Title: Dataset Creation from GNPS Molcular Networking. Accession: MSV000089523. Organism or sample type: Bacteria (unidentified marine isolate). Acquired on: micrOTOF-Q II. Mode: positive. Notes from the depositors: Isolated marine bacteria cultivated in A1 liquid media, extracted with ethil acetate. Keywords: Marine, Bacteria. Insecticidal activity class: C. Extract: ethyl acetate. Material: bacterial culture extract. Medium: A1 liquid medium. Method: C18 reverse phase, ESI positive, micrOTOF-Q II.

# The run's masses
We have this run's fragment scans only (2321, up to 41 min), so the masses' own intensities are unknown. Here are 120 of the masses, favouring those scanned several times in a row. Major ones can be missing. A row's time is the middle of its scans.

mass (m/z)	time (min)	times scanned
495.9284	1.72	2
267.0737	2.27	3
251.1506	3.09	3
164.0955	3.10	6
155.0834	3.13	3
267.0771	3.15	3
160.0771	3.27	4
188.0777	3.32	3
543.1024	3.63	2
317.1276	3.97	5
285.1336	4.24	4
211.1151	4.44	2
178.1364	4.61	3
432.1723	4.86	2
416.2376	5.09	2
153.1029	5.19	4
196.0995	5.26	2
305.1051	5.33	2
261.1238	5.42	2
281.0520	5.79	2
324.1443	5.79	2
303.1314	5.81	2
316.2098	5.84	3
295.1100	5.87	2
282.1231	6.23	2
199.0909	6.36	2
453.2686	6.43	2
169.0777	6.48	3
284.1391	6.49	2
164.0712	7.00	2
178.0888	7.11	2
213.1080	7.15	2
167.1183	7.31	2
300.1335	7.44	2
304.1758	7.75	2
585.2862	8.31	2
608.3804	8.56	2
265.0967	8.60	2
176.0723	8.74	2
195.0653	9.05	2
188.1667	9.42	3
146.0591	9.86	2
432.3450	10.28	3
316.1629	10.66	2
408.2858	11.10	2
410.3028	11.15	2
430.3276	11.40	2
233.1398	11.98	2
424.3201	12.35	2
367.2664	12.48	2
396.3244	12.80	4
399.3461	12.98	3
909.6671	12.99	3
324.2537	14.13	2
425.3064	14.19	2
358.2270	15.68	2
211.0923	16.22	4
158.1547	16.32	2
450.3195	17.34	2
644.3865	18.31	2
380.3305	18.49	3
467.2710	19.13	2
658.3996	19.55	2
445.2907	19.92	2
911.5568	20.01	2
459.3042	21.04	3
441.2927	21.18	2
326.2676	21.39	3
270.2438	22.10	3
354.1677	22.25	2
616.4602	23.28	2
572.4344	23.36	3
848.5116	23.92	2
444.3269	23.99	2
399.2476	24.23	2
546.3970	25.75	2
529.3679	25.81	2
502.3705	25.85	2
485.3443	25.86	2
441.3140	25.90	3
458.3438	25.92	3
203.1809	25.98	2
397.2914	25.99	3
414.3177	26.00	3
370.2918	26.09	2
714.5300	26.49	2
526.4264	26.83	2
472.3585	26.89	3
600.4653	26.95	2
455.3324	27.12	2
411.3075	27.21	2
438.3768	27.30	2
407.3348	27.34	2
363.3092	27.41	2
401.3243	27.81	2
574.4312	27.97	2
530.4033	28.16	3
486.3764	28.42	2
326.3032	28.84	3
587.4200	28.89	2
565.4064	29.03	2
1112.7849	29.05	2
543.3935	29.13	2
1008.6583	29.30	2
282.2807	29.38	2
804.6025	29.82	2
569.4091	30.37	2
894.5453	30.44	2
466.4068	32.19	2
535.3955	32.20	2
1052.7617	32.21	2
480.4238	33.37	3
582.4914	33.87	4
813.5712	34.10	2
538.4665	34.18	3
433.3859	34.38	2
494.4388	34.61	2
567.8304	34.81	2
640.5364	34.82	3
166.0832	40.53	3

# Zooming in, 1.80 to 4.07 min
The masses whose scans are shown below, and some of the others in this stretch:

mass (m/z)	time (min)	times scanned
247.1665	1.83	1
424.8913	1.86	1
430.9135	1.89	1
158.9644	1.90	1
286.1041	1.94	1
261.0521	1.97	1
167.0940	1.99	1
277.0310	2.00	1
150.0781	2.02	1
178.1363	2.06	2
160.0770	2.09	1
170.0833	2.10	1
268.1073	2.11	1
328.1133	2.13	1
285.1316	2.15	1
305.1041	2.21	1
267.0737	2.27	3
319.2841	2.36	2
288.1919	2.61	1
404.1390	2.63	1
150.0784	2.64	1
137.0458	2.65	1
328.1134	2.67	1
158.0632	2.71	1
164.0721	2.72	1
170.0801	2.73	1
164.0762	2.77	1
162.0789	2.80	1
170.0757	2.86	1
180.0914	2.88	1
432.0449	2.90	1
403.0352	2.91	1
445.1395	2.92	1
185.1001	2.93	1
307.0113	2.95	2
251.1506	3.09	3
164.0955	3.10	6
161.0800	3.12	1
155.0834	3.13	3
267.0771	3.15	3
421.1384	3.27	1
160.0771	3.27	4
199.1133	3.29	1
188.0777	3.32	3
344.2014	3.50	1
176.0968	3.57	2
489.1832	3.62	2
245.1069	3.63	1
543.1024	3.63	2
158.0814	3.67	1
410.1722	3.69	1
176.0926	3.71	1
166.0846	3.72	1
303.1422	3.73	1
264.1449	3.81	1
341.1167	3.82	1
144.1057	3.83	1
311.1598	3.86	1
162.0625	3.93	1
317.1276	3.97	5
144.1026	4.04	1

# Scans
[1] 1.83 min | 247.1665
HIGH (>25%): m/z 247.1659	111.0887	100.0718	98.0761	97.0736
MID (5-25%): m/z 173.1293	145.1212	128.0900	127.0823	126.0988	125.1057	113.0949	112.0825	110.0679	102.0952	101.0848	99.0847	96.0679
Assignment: No confident formula. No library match.

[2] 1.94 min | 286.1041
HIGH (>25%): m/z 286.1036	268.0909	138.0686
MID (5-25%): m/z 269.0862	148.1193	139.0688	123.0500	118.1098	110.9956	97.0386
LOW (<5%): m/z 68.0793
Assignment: Neutral losses: H2O to 268.0909. Formula candidates: C11H16N3O6+, score 0.43. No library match.

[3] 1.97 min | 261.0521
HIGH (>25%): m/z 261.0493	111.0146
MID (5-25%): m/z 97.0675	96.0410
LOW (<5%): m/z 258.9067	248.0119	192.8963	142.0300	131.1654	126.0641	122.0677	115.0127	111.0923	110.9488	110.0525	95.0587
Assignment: Fragments with one fitting formula: 111.0923 C6H11N2+. Formula candidates: C7H14N2NaO5S+, score 0.08. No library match.

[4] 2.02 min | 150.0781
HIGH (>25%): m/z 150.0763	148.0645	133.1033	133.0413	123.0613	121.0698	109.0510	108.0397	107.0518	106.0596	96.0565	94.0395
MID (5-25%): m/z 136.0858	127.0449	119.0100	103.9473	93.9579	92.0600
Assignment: Composition C6H8N5+; not identified further. Some main peaks are unassigned, so the spectrum may be mixed.

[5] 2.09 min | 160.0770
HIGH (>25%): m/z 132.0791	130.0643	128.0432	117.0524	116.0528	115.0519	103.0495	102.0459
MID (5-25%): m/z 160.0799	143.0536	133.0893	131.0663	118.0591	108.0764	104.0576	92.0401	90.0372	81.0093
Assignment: C10H10NO+; most likely C10H9NO as [M+H]+. No structure assigned. Some main peaks are unassigned, so the spectrum may be mixed.

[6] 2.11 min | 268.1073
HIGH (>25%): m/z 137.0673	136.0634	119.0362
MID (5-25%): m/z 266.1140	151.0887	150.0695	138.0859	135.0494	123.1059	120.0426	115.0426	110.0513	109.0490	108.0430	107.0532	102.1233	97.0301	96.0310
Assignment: C10H14N5O4+; most likely C10H13N5O4 as [M+H]+. No structure assigned. A better scan would help confirm this. Estimated probability 0.79.
Structure candidates for C10H13N5O4 [M+H]+, most likely first: Adenosine, Nc1ncnc2c1ncn2C1OC(CO)C(O)C1O, p=9%; 2-(hydroxymethyl)-5-(2-imino-1H-purin-9-yl)oxolane-3,4-diol, N=c1nc2c(c[nH]1)ncn2C1OC(CO)C(O)C1O, p=4%; not listed, p=87%
Assigned peaks: m/z 108.0430 C6H6NO+ (C4H8N4O3 lost)

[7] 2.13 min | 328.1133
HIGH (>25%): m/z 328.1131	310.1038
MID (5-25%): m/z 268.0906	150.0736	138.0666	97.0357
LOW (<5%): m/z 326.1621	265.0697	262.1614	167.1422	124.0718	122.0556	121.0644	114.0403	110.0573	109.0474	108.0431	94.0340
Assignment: Neutral losses: H2O to 310.1038, C2H4O2 to 268.0906. Fragments with one fitting formula: 109.0474 C3H9O4+. No confident formula. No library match.

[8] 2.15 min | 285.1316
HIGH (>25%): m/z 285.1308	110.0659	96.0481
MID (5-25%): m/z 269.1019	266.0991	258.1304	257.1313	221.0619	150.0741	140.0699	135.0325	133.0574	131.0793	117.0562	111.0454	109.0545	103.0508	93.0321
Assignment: Tentative composition C10H17N6O4+. Another ion of the same compound would help confirm this.

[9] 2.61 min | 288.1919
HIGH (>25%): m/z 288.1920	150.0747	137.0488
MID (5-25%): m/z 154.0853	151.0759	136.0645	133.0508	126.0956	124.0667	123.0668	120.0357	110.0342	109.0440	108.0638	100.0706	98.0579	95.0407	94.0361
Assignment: Fragments with one fitting formula: 108.0638 C3H10NO3+. No confident formula. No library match.

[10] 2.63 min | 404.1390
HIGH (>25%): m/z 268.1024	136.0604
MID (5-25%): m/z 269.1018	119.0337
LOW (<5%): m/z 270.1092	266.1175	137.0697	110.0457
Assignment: No confident formula. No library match.

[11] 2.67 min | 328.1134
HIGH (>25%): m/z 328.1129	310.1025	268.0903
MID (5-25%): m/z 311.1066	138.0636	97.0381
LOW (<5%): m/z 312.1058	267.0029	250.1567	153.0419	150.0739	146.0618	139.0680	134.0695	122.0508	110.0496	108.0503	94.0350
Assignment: Neutral losses: H2O to 310.1025, C2H4O2 to 268.0903. No confident formula. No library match.

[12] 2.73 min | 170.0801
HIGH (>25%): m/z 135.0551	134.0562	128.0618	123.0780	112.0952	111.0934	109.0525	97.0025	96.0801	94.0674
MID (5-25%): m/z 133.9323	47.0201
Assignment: Tentative composition C8H12NO3+. A better scan would help confirm this. Some main peaks are unassigned, so the spectrum may be mixed.

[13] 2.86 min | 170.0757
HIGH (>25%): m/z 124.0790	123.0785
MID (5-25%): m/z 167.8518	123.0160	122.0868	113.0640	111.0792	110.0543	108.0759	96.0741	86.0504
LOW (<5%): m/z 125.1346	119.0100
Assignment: Tentative composition C7H12N3S+. A better scan would help confirm this. Some main peaks are unassigned, so the spectrum may be mixed.

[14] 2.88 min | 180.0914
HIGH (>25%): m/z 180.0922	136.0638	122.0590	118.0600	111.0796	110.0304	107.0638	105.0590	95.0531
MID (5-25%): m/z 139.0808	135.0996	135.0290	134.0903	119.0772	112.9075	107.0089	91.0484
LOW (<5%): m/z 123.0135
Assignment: Neutral losses: C2H5NO2 to 105.0590. No confident formula. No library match.

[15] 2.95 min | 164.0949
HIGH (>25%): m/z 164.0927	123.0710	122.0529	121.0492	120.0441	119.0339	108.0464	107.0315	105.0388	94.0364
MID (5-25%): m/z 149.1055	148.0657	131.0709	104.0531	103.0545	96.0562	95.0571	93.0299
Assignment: Composition C7H10N5+; not identified further. Some main peaks are unassigned, so the spectrum may be mixed.

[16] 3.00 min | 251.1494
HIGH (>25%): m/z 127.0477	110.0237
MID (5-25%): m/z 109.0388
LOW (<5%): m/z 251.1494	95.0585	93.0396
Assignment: Formula candidates: C12H19N4O2+, score 0.40. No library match.

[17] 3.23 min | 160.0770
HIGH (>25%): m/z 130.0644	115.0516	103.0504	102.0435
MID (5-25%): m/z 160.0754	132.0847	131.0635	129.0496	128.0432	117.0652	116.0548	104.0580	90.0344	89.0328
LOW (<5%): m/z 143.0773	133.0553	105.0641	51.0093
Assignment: C10H10NO+; most likely C10H9NO as [M+H]+. No structure assigned. Some main peaks are unassigned, so the spectrum may be mixed.

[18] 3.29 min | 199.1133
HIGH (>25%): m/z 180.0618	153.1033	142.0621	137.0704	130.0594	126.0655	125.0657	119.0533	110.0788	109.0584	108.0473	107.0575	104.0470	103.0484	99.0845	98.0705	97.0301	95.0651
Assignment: Fragments with one fitting formula: 103.0484 C3H7N2O2+. No confident formula. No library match.

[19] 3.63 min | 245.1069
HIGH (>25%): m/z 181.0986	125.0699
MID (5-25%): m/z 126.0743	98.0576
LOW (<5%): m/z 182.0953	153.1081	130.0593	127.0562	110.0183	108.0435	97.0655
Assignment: Formula candidates: C9H17N4O2S+, score 0.10. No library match.

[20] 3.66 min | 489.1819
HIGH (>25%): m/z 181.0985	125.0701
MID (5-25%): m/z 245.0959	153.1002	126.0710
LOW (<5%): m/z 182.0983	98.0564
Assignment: Tentative composition C20H33N4O6S2+. Estimated probability 0.81.
Assigned peaks: m/z 182.0983 C10H16NS+; m/z 153.1002 C8H13N2O+; m/z 125.0701 C6H9N2O+

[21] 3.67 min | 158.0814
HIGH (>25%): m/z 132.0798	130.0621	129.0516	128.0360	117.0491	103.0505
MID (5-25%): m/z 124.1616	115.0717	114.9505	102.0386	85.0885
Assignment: Tentative composition C7H12NO3+. Some main peaks are unassigned, so the spectrum may be mixed.

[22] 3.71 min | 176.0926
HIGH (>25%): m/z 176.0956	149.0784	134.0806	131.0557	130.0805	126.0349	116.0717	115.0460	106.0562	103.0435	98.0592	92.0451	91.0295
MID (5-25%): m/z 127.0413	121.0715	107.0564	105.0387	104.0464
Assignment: Tentative composition C7H14NO4+. Estimated probability 0.60.
Assigned peaks: m/z 149.0784 C6H13O4+ (HCN lost); m/z 134.0806 C5H12NO3+ (C2H2O lost); m/z 116.0717 C5H10NO2+ (C2H4O2 lost); m/z 98.0592 C5H8NO+ (C2H6O3 lost)

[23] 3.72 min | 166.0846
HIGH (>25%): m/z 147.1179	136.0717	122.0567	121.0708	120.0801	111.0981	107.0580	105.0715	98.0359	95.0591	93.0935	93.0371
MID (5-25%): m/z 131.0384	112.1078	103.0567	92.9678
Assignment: Tentative composition C9H12NO2+. A better scan would help confirm this. Some main peaks are unassigned, so the spectrum may be mixed.

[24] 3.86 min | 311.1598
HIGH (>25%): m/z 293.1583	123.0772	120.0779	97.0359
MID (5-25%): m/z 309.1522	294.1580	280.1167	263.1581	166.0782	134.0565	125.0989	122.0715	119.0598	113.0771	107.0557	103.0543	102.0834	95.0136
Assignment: No confident formula. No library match.

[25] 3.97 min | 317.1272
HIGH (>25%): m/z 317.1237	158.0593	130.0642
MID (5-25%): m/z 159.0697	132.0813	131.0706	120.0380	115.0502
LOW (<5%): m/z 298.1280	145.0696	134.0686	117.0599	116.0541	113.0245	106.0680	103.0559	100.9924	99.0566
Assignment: Tentative composition C20H17N2O2+. Estimated probability 0.61.
Assigned peaks: m/z 317.1237 C20H17N2O2+ precursor; m/z 158.0593 C10H8NO+ (C10H9NO lost); m/z 132.0813 C9H10N+ (C11H7NO2 lost); m/z 130.0642 C9H8N+ (C11H9NO2 lost); m/z 115.0502 C4H7N2O2+; m/z 99.0566 C4H7N2O+

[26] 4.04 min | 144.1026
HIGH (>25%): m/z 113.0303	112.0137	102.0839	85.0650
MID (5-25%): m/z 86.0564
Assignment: Tentative composition C7H14NO2+. Some main peaks are unassigned, so the spectrum may be mixed.

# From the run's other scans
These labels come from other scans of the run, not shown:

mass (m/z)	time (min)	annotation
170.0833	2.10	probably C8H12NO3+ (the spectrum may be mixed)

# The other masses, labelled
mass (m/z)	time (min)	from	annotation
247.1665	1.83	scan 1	unknown
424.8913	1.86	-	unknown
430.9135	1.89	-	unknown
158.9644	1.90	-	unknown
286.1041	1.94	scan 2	unknown
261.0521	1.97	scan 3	unknown
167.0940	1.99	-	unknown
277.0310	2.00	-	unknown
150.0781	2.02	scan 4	probably C6H8N5+ (the spectrum may be mixed)
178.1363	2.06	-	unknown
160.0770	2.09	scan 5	probably C10H9NO [M+H]+ (the spectrum may be mixed)
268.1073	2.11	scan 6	probably C10H13N5O4 [M+H]+
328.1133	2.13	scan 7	unknown
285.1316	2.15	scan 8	tentatively C10H17N6O4+
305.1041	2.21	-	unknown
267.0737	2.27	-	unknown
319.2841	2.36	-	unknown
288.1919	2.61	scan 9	unknown
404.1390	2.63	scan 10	unknown
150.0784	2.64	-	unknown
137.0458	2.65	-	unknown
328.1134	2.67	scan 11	unknown
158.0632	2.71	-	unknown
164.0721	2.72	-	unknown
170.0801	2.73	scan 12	tentatively C8H12NO3+ (the spectrum may be mixed)
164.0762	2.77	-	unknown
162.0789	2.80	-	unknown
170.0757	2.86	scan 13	tentatively C7H12N3S+ (the spectrum may be mixed)
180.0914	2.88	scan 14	unknown
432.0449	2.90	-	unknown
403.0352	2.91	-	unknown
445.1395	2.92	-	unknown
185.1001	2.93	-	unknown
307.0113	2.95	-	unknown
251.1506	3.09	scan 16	unknown
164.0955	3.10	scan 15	probably C7H10N5+ (the spectrum may be mixed)
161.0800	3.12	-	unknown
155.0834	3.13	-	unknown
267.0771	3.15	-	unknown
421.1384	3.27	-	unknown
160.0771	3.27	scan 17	probably C10H9NO [M+H]+ (the spectrum may be mixed)
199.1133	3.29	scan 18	unknown
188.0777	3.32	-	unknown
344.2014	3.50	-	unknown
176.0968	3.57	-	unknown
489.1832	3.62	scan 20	tentatively C20H33N4O6S2+
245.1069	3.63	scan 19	unknown
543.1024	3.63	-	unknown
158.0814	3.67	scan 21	tentatively C7H12NO3+ (the spectrum may be mixed)
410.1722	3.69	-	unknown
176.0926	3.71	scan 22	tentatively C7H14NO4+
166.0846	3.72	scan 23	tentatively C9H12NO2+ (the spectrum may be mixed)
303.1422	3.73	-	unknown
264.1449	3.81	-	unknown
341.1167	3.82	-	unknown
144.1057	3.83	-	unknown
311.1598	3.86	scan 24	unknown
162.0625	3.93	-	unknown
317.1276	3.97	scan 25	tentatively C20H17N2O2+
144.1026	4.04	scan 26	tentatively C7H14NO2+ (the spectrum may be mixed)